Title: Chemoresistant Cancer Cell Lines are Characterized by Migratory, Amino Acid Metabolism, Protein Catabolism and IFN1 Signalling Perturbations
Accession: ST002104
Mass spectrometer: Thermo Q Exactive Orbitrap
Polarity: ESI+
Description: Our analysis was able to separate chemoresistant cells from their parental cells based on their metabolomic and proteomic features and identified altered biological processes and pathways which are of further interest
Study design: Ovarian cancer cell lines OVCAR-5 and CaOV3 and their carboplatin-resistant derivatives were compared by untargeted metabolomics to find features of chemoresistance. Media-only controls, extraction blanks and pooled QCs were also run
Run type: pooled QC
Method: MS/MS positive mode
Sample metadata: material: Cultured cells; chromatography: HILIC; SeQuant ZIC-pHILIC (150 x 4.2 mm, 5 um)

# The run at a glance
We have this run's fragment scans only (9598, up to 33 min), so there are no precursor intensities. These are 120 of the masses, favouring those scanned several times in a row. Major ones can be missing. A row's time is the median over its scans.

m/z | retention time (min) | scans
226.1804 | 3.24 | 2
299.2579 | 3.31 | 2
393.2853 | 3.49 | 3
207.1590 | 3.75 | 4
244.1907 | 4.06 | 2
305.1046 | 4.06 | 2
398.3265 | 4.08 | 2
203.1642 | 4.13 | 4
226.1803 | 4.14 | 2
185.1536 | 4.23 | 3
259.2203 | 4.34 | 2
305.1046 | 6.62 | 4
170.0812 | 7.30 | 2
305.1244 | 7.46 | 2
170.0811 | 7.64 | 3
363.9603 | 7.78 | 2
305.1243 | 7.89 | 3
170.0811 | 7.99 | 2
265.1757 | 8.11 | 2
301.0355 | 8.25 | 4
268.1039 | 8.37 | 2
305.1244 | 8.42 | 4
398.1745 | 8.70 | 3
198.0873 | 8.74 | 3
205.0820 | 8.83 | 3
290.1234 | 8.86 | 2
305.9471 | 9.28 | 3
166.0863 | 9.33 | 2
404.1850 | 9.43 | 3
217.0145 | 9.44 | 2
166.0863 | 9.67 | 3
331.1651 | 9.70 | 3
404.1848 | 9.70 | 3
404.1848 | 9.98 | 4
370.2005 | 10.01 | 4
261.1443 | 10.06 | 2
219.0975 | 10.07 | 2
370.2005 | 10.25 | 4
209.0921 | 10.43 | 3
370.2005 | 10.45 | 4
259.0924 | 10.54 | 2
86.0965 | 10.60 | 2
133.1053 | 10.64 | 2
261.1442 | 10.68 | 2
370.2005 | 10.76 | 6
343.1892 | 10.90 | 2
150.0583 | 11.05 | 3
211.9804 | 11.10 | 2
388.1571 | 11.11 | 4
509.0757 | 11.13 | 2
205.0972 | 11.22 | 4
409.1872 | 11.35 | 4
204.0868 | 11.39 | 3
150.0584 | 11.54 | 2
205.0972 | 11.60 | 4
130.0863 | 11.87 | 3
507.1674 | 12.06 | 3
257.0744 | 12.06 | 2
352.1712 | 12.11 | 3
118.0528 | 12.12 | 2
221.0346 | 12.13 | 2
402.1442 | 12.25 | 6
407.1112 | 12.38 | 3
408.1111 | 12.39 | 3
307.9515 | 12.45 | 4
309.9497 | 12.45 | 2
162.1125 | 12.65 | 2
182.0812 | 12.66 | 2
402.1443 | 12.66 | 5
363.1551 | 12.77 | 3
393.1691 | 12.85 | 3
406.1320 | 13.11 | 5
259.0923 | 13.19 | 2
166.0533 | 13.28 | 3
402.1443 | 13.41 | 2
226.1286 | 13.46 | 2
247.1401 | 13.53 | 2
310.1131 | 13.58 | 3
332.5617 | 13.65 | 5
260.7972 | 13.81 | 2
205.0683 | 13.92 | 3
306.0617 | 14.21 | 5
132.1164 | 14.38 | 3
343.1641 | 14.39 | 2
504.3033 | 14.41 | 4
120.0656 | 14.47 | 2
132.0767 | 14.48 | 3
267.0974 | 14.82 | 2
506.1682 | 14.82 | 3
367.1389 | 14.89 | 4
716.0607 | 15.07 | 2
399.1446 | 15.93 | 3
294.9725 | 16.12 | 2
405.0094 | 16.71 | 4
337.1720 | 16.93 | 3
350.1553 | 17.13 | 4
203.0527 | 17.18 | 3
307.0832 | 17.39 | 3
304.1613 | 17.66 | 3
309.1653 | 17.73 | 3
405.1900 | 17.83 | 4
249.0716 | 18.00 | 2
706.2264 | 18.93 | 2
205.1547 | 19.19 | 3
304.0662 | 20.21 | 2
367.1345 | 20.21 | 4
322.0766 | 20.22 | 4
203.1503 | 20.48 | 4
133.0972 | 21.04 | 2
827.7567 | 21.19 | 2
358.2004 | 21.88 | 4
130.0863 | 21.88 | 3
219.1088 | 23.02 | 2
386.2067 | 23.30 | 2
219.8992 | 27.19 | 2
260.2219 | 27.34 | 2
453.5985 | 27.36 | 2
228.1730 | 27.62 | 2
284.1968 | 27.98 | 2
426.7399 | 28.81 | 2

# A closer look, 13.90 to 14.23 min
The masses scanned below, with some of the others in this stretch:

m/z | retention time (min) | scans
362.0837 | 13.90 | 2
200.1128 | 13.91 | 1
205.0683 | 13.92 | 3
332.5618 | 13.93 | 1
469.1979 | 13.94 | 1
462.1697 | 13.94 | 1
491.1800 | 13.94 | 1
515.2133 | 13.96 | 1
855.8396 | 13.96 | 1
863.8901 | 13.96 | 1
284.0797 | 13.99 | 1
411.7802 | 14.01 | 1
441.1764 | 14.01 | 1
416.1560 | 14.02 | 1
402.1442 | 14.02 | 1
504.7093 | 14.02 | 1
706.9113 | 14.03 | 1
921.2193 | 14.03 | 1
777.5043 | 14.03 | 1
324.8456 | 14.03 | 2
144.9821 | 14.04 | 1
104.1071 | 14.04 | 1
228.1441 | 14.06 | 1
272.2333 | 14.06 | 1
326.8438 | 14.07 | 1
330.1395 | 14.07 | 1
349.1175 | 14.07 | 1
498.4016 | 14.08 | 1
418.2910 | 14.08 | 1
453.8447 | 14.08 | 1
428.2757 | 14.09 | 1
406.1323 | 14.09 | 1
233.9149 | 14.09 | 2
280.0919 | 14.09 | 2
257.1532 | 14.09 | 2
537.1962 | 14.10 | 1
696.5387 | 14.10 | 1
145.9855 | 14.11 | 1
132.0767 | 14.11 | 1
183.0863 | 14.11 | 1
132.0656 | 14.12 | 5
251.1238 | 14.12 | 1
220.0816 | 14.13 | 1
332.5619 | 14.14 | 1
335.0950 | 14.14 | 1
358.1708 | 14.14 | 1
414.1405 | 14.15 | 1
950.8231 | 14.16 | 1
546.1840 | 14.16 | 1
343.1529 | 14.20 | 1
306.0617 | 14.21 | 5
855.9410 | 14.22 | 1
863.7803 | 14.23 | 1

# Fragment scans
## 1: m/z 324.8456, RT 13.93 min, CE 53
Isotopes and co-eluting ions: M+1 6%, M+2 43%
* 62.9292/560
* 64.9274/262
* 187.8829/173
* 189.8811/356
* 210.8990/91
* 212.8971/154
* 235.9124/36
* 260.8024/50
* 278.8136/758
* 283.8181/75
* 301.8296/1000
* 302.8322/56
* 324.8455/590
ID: Likely inorganic or metal-containing ion. Estimated probability 0.80.

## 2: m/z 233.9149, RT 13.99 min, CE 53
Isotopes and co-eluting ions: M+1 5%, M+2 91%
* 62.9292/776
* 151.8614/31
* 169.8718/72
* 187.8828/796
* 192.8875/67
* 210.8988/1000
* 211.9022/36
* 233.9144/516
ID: Likely inorganic or metal-containing ion. Estimated probability 0.80.

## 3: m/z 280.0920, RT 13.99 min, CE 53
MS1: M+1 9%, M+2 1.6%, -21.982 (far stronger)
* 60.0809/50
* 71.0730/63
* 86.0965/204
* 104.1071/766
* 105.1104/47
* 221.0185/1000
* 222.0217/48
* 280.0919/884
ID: [M+Na]+, C8H20NO6P, C[N+](C)(C)CCOP(=O)([O-])OCC(O)CO, Glycero-3-phosphocholine [level 2].
Assigned peaks:
  60.0809 C3H10N+ protonated trimethylamine
  86.0965 C5H12N+
  104.1071 C5H14NO+ choline
  221.0185 C5H11NaO6P+ (C3H9N lost)
  280.0919 precursor

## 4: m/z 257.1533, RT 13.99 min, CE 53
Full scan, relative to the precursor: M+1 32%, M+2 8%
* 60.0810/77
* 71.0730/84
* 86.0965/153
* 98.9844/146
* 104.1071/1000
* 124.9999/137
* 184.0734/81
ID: Fragments with one fitting formula: 104.1071 C5H14NO+, 86.0965 C5H12N+, 60.0810 C3H10N+.

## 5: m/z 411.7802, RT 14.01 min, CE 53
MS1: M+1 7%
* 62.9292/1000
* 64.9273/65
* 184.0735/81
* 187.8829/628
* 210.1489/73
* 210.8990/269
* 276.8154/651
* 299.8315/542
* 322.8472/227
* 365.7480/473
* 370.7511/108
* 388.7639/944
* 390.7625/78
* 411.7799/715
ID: Likely inorganic or metal-containing ion. Estimated probability 0.80.

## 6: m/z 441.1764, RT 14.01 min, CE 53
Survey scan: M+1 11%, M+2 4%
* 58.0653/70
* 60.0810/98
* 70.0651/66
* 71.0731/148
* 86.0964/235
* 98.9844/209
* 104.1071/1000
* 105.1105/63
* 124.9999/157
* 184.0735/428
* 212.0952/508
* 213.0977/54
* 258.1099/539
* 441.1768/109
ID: Fragments with one fitting formula: 104.1071 C5H14NO+, 86.0964 C5H12N+, 70.0651 C4H8N+, 60.0810 C3H10N+, 58.0653 C3H8N+.

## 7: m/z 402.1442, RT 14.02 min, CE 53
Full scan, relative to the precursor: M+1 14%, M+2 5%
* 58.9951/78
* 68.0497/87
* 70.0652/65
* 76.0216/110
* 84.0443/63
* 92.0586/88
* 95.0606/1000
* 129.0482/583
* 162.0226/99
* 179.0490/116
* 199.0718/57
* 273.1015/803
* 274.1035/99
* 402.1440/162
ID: Ion C15H24N5O6S+, likely [M+H]+ of C15H23N5O6S; structure open. Estimated probability 0.94.
Assigned peaks:
  58.9951 C2H3S+
  68.0497 C4H6N+
  70.0652 C4H8N+
  76.0216 C2H6NS+
  84.0443 C4H6NO+
  95.0606 C5H7N2+
  129.0482 C5H9N2S+
  162.0226 C5H8NO3S+
  199.0718 C8H11N2O4+
  273.1015 C10H17N4O3S+
  402.1440 precursor
Possible structures for C15H23N5O6S [M+H]+ (probability):
  Cc1[nH]cnc1CSCC(NC(=O)CCC(N)C(=O)O)C(=O)NCC(=O)O (in silico): 11%
  other: 89%

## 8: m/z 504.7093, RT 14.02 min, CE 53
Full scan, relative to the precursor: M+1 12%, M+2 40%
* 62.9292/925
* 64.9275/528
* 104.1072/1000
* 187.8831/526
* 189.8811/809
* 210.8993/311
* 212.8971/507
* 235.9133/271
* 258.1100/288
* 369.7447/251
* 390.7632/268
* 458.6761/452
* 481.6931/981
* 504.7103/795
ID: Likely inorganic or metal-containing ion. Estimated probability 0.80.

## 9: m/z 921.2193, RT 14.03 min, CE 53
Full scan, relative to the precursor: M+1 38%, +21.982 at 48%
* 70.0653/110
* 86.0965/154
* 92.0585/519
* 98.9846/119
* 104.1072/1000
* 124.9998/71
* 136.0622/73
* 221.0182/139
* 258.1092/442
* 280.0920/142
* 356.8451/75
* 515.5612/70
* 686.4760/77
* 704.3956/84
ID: Fragments with one fitting formula: 136.0622 C5H6N5+, 104.1072 C5H14NO+, 86.0965 C5H12N+, 70.0653 C4H8N+.

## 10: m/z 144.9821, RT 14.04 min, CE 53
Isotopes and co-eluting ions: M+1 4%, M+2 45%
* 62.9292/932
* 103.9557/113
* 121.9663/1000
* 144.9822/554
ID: Likely inorganic or metal-containing ion. Estimated probability 0.80.

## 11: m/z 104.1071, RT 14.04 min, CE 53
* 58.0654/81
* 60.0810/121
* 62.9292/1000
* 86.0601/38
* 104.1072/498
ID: Composition C5H14NO+; not identified further. Possibly formed in the source. Much of the strong signal is not assigned to this ion. The spectrum may be mixed.

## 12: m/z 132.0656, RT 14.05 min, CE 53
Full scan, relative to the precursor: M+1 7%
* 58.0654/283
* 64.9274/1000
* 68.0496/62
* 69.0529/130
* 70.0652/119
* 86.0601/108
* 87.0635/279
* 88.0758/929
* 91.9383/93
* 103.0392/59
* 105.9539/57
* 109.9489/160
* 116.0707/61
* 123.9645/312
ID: Best ion formula, uncertain: C5H10NO3+. Much of the strong signal is not assigned to this ion.

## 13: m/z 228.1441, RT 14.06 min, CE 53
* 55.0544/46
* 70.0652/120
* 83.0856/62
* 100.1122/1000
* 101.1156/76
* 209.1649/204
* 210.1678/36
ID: Unassigned. The spectrum may be mixed.

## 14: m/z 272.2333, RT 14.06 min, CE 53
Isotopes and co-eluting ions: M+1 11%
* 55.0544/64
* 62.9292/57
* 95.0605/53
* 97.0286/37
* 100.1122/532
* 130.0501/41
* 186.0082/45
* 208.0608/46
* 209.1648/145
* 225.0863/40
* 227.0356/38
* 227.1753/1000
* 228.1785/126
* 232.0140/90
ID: Losses from the precursor: C2H7N to 227.1753. Formula candidates: C14H30N3O2+ 0.58. If C14H30N3O2+: fragment formulas: 227.1753 C12H23N2O2+, 209.1648 C12H21N2O+, 100.1122 C6H14N+, 95.0605 C5H7N2+, 55.0544 C4H7+.

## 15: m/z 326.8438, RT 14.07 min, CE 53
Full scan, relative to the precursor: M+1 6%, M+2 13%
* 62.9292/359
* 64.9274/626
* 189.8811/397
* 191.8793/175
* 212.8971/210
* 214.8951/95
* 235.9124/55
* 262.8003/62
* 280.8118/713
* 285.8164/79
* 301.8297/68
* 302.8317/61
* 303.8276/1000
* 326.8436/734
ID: Likely inorganic or metal-containing ion. Estimated probability 0.80.

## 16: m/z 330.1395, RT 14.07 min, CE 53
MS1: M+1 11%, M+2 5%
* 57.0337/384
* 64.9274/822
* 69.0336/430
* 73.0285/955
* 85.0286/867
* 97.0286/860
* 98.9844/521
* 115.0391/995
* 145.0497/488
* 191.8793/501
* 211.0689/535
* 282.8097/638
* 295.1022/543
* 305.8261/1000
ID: Best ion formula, uncertain: C11H24NO10+. Estimated probability 0.66.
Assigned peaks:
  57.0337 C3H5O+
  69.0336 C4H5O+
  73.0285 C3H5O2+
  85.0286 C4H5O2+
  97.0286 C5H5O2+
  115.0391 C5H7O3+
  145.0497 C6H9O4+
  295.1022 C11H19O9+ (H2O + NH3 lost)
Possible structures for C11H20O10 [M+NH4]+ (probability):
  Vicianose, OC1COC(OCC2OC(O)C(O)C(O)C2O)C(O)C1O: 27%
  Glcp-(1<->1)-Xylp, OCC1OC(OC2OCC(O)C(O)C2O)C(O)C(O)C1O: 5%
  OCC1OC(O)(CO)C(OC2OCC(O)C(O)C2O)C1O: 3%
  other: 65%

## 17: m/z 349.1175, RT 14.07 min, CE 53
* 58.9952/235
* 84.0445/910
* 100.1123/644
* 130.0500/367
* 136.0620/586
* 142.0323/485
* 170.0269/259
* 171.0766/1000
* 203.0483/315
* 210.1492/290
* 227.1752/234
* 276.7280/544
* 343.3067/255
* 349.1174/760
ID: Best ion formula, uncertain: C12H21N4O6S+. Estimated probability 0.52. The spectrum may be mixed.
Assigned peaks:
  58.9952 C2H3S+
  84.0445 C4H6NO+
  100.1123 C6H14N+
  130.0500 C5H8NO3+
  142.0323 C6H8NOS+
  170.0269 C7H8NO2S+
  171.0766 C7H11N2O3+
  203.0483 C7H11N2O3S+
  349.1174 precursor

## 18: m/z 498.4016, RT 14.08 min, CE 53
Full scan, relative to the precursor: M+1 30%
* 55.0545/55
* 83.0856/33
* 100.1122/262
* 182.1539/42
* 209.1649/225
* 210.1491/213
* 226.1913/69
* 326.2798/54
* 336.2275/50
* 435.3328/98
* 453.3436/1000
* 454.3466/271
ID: Losses from the precursor: C2H7N to 453.3436. Fragments with one fitting formula: 100.1122 C6H14N+, 55.0545 C4H7+.

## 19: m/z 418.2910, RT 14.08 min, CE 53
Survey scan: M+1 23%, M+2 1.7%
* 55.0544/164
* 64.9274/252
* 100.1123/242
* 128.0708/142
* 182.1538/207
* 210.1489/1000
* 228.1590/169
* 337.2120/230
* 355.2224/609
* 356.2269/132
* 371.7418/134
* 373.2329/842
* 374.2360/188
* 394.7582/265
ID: Losses from the precursor: C2H7N to 373.2329. Fragments with one fitting formula: 128.0708 C6H10NO2+, 100.1123 C6H14N+, 55.0544 C4H7+. Formula candidates: C20H40N3O6+ 0.47.

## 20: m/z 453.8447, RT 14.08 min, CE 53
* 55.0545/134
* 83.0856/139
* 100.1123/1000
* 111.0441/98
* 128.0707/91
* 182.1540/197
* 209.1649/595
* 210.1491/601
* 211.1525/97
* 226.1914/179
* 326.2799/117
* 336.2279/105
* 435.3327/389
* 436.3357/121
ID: Fragments with one fitting formula: 128.0707 C6H10NO2+, 111.0441 C6H7O2+, 100.1123 C6H14N+, 83.0856 C6H11+, 55.0545 C4H7+. The spectrum may be mixed.

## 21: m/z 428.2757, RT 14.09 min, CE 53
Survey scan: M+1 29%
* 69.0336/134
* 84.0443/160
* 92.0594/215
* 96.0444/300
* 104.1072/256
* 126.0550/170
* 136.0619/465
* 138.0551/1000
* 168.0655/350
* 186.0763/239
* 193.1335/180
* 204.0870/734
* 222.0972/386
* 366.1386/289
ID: Fragments with one fitting formula: 168.0655 C8H10NO3+, 138.0551 C7H8NO2+, 136.0619 C5H6N5+, 126.0550 C6H8NO2+, 104.1072 C5H14NO+, 96.0444 C5H6NO+, 84.0443 C4H6NO+, 69.0336 C4H5O+.

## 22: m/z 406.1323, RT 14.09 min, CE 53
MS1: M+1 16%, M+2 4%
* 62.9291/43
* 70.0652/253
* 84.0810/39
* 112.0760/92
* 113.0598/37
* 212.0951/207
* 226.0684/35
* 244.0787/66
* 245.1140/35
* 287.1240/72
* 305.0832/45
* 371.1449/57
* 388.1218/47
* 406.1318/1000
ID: Best ion formula, uncertain: C14H25NNaO11+. Estimated probability 0.84.
Assigned peaks:
  70.0652 C4H8N+
  84.0810 C5H10N+
  112.0760 C6H10NO+
  113.0598 C6H9O2+
  226.0684 C8H13NNaO5+
  244.0787 C8H15NNaO6+
  388.1218 C14H23NNaO10+ (H2O lost)
  406.1318 precursor
Possible structures for C14H25NO11 [M+Na]+ (probability):
  Glycan Lacto-N-biose, CC(=O)NC1C(O)OC(CO)C(O)C1OC1OC(CO)C(O)C(O)C1O: 11%
  beta-GalNAc-(1->4)-Gal, CC(=O)NC1C(OC2C(CO)OC(O)C(O)C2O)OC(CO)C(O)C1O: 6%
  Gal.beta.1-4GlcNAc, CC(=O)NC1C(O)OC(CO)C(OC2OC(CO)C(O)C(O)C2O)C1O: 3%
  other: 80%

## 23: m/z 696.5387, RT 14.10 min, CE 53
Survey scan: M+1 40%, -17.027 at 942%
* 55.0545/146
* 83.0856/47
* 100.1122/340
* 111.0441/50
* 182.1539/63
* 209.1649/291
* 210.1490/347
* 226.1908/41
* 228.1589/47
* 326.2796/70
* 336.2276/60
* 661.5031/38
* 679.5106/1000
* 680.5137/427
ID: Tentatively O=C1CCCCC(=O)NCCCCCCNC(=O)CCCCC(=O)NCCCCCCNC(=O)CCCCC(=O)NCCCCCCN1 or a related isomer (C36H66N6O6, [M+NH4]+). Estimated probability 0.51.
Assigned peaks:
  55.0545 C4H7+
  83.0856 C6H11+
  100.1122 C6H14N+
  111.0441 C6H7O2+
  182.1539 C11H20NO+
  209.1649 C12H21N2O+
  210.1490 C12H20NO2+
  226.1908 C12H24N3O+
  228.1589 C12H22NO3+
  326.2796 C18H36N3O2+
  336.2276 C18H30N3O3+
  679.5106 C36H67N6O6+ (NH3 lost)
Possible structures for C36H66N6O6 [M+NH4]+ (probability):
  O=C1CCCCC(=O)NCCCCCCNC(=O)CCCCC(=O)NCCCCCCNC(=O)CCCCC(=O)NCCCCCCN1: 36%
  other: 64%

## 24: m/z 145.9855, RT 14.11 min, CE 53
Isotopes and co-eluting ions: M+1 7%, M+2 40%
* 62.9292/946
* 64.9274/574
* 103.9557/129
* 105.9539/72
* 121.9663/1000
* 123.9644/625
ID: Likely inorganic or metal-containing ion. Estimated probability 0.80.

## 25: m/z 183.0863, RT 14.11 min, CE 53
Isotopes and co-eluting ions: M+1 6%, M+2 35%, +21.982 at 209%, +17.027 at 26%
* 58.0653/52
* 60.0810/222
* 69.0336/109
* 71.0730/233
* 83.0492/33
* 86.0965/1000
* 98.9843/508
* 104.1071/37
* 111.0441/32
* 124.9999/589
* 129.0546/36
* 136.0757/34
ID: Fragments with one fitting formula: 60.0810 C3H10N+, 58.0653 C3H8N+.

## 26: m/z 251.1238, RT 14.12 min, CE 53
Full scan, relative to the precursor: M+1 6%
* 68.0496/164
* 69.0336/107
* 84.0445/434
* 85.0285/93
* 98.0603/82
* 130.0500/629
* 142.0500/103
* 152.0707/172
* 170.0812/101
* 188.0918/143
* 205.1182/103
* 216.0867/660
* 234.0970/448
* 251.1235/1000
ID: Ion C9H19N2O6+, likely [M+H]+ of C9H18N2O6; structure open. Estimated probability 0.99.
Assigned peaks:
  68.0496 C4H6N+
  69.0336 C4H5O+
  84.0445 C4H6NO+
  85.0285 C4H5O2+
  98.0603 C5H8NO+
  130.0500 C5H8NO3+
  142.0500 C6H8NO3+
  152.0707 C8H10NO2+
  170.0812 C8H12NO3+
  188.0918 C8H14NO4+ (CH5NO2 lost)
  205.1182 C8H17N2O4+ (CH2O2 lost)
  216.0867 C9H14NO5+ (H2O + NH3 lost)
  234.0970 C9H16NO6+ (NH3 lost)
  251.1235 precursor

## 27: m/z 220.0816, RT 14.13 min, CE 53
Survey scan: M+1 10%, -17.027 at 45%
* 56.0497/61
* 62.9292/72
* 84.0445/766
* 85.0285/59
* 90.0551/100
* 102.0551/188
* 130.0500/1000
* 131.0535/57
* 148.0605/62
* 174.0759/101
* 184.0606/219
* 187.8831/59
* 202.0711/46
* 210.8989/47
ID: Ion C8H14NO6+, likely [M+H]+ of C8H13NO6; structure open. Estimated probability 0.98.
Assigned peaks:
  56.0497 C3H6N+
  84.0445 C4H6NO+
  85.0285 C4H5O2+
  90.0551 C3H8NO2+
  102.0551 C4H8NO2+
  130.0500 C5H8NO3+ (C3H6O3 lost)
  148.0605 C5H10NO4+ (C3H4O2 lost)
  174.0759 C7H12NO4+ (CH2O2 lost)
  184.0606 C8H10NO4+ (2 H2O lost)
  202.0711 C8H12NO5+ (H2O lost)
Possible structures for C8H13NO6 [M+H]+ (probability):
  N-lactoylglutamic acid, CC(O)C(=O)NC(CCC(=O)O)C(=O)O: 49%
  other: 51%

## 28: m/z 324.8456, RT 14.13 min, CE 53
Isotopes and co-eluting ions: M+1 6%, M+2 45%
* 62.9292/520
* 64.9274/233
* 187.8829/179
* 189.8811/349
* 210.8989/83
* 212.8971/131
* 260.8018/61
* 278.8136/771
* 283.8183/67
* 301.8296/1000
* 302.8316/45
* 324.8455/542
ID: Likely inorganic or metal-containing ion. Estimated probability 0.80.

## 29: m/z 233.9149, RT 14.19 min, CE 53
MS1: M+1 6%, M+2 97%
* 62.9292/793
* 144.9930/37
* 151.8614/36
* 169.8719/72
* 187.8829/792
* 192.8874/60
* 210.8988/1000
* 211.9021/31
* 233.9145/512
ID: Likely inorganic or metal-containing ion. Estimated probability 0.80.

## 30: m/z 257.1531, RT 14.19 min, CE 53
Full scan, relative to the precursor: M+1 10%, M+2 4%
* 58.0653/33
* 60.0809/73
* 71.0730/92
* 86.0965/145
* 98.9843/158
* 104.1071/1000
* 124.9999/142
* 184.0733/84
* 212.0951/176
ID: Losses from the precursor: C2H7N to 212.0951. Fragments with one fitting formula: 104.1071 C5H14NO+, 86.0965 C5H12N+, 60.0809 C3H10N+.

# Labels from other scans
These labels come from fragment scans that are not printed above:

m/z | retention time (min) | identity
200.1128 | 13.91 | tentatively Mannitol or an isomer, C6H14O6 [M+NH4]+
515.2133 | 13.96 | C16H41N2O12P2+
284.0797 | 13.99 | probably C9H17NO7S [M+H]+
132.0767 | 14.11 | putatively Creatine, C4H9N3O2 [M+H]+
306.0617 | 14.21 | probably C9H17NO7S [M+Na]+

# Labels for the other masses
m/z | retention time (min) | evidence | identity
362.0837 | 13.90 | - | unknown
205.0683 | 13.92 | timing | probably [M+Na]+ of the molecule that gives 200.1128 (tentatively Mannitol or an isomer)
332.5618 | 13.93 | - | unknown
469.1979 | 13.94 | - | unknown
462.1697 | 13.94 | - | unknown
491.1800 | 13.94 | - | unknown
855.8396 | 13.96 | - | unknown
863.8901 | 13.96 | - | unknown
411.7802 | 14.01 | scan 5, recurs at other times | probably an inorganic or metal-containing ion (perhaps background, or a peak's tail)
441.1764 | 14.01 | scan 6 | unknown
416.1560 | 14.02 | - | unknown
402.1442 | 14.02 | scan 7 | probably C15H23N5O6S [M+H]+
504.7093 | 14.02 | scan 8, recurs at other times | probably an inorganic or metal-containing ion (perhaps background, or a peak's tail)
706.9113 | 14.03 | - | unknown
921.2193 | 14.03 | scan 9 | unknown
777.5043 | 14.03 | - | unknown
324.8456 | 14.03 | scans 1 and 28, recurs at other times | probably an inorganic or metal-containing ion (perhaps background, or a peak's tail)
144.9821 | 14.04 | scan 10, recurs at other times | probably an inorganic or metal-containing ion (perhaps background, or a peak's tail)
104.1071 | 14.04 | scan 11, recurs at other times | probably C5H14NO+ (the spectrum may be mixed) (perhaps background, or a peak's tail)
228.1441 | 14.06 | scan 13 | unknown
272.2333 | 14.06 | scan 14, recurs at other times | unknown (perhaps background, or a peak's tail)
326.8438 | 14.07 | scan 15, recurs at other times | probably an inorganic or metal-containing ion (perhaps background, or a peak's tail)
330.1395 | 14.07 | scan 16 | tentatively C11H24NO10+
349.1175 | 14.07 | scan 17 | tentatively C12H21N4O6S+ (the spectrum may be mixed)
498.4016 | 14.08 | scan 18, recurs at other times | unknown (perhaps background, or a peak's tail)
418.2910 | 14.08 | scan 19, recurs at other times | unknown (perhaps background, or a peak's tail)
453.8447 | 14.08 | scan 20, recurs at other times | unknown (perhaps background, or a peak's tail)
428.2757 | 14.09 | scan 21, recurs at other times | unknown (perhaps background, or a peak's tail)
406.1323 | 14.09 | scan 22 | tentatively C14H25NNaO11+
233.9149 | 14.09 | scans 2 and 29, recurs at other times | probably an inorganic or metal-containing ion (perhaps background, or a peak's tail)
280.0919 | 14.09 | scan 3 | putatively Glycero-3-phosphocholine, C8H20NO6P [M+Na]+
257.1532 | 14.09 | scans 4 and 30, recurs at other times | unknown (perhaps background, or a peak's tail)
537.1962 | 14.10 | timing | probably [2M+Na]+ of the molecule that gives 280.0919 (putatively Glycero-3-phosphocholine)
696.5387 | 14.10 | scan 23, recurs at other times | tentatively O=C1CCCCC(=O)NCCCCCCNC(=O)CCCCC(=O)NCCCCCCNC(=O)CCCCC(=O)NCCCCCCN1 or an isomer, C36H66N6O6 [M+NH4]+, usually a lab contaminant (perhaps background, or a peak's tail)
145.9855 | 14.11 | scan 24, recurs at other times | probably an inorganic or metal-containing ion (perhaps background, or a peak's tail)
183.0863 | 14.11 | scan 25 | unknown
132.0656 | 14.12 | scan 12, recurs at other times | tentatively C5H10NO3+ (the spectrum may be mixed) (perhaps background, or a peak's tail)
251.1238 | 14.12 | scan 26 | probably C9H18N2O6 [M+H]+
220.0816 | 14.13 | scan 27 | probably C8H13NO6 [M+H]+
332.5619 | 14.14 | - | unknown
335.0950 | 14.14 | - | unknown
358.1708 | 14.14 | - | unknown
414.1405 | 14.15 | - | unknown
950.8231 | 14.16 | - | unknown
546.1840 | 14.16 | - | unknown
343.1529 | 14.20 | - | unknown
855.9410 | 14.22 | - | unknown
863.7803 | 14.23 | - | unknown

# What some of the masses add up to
- At 13.91 min, 2 masses probably come from one molecule, tentatively Mannitol or an isomer (C6H14O6): 200.1128 [M+NH4]+ and 205.0683 [M+Na]+.
- At 14.09 min, 2 masses probably come from one molecule, putatively Glycero-3-phosphocholine (C8H20NO6P): 280.0919 [M+Na]+ and 537.1962 [2M+Na]+.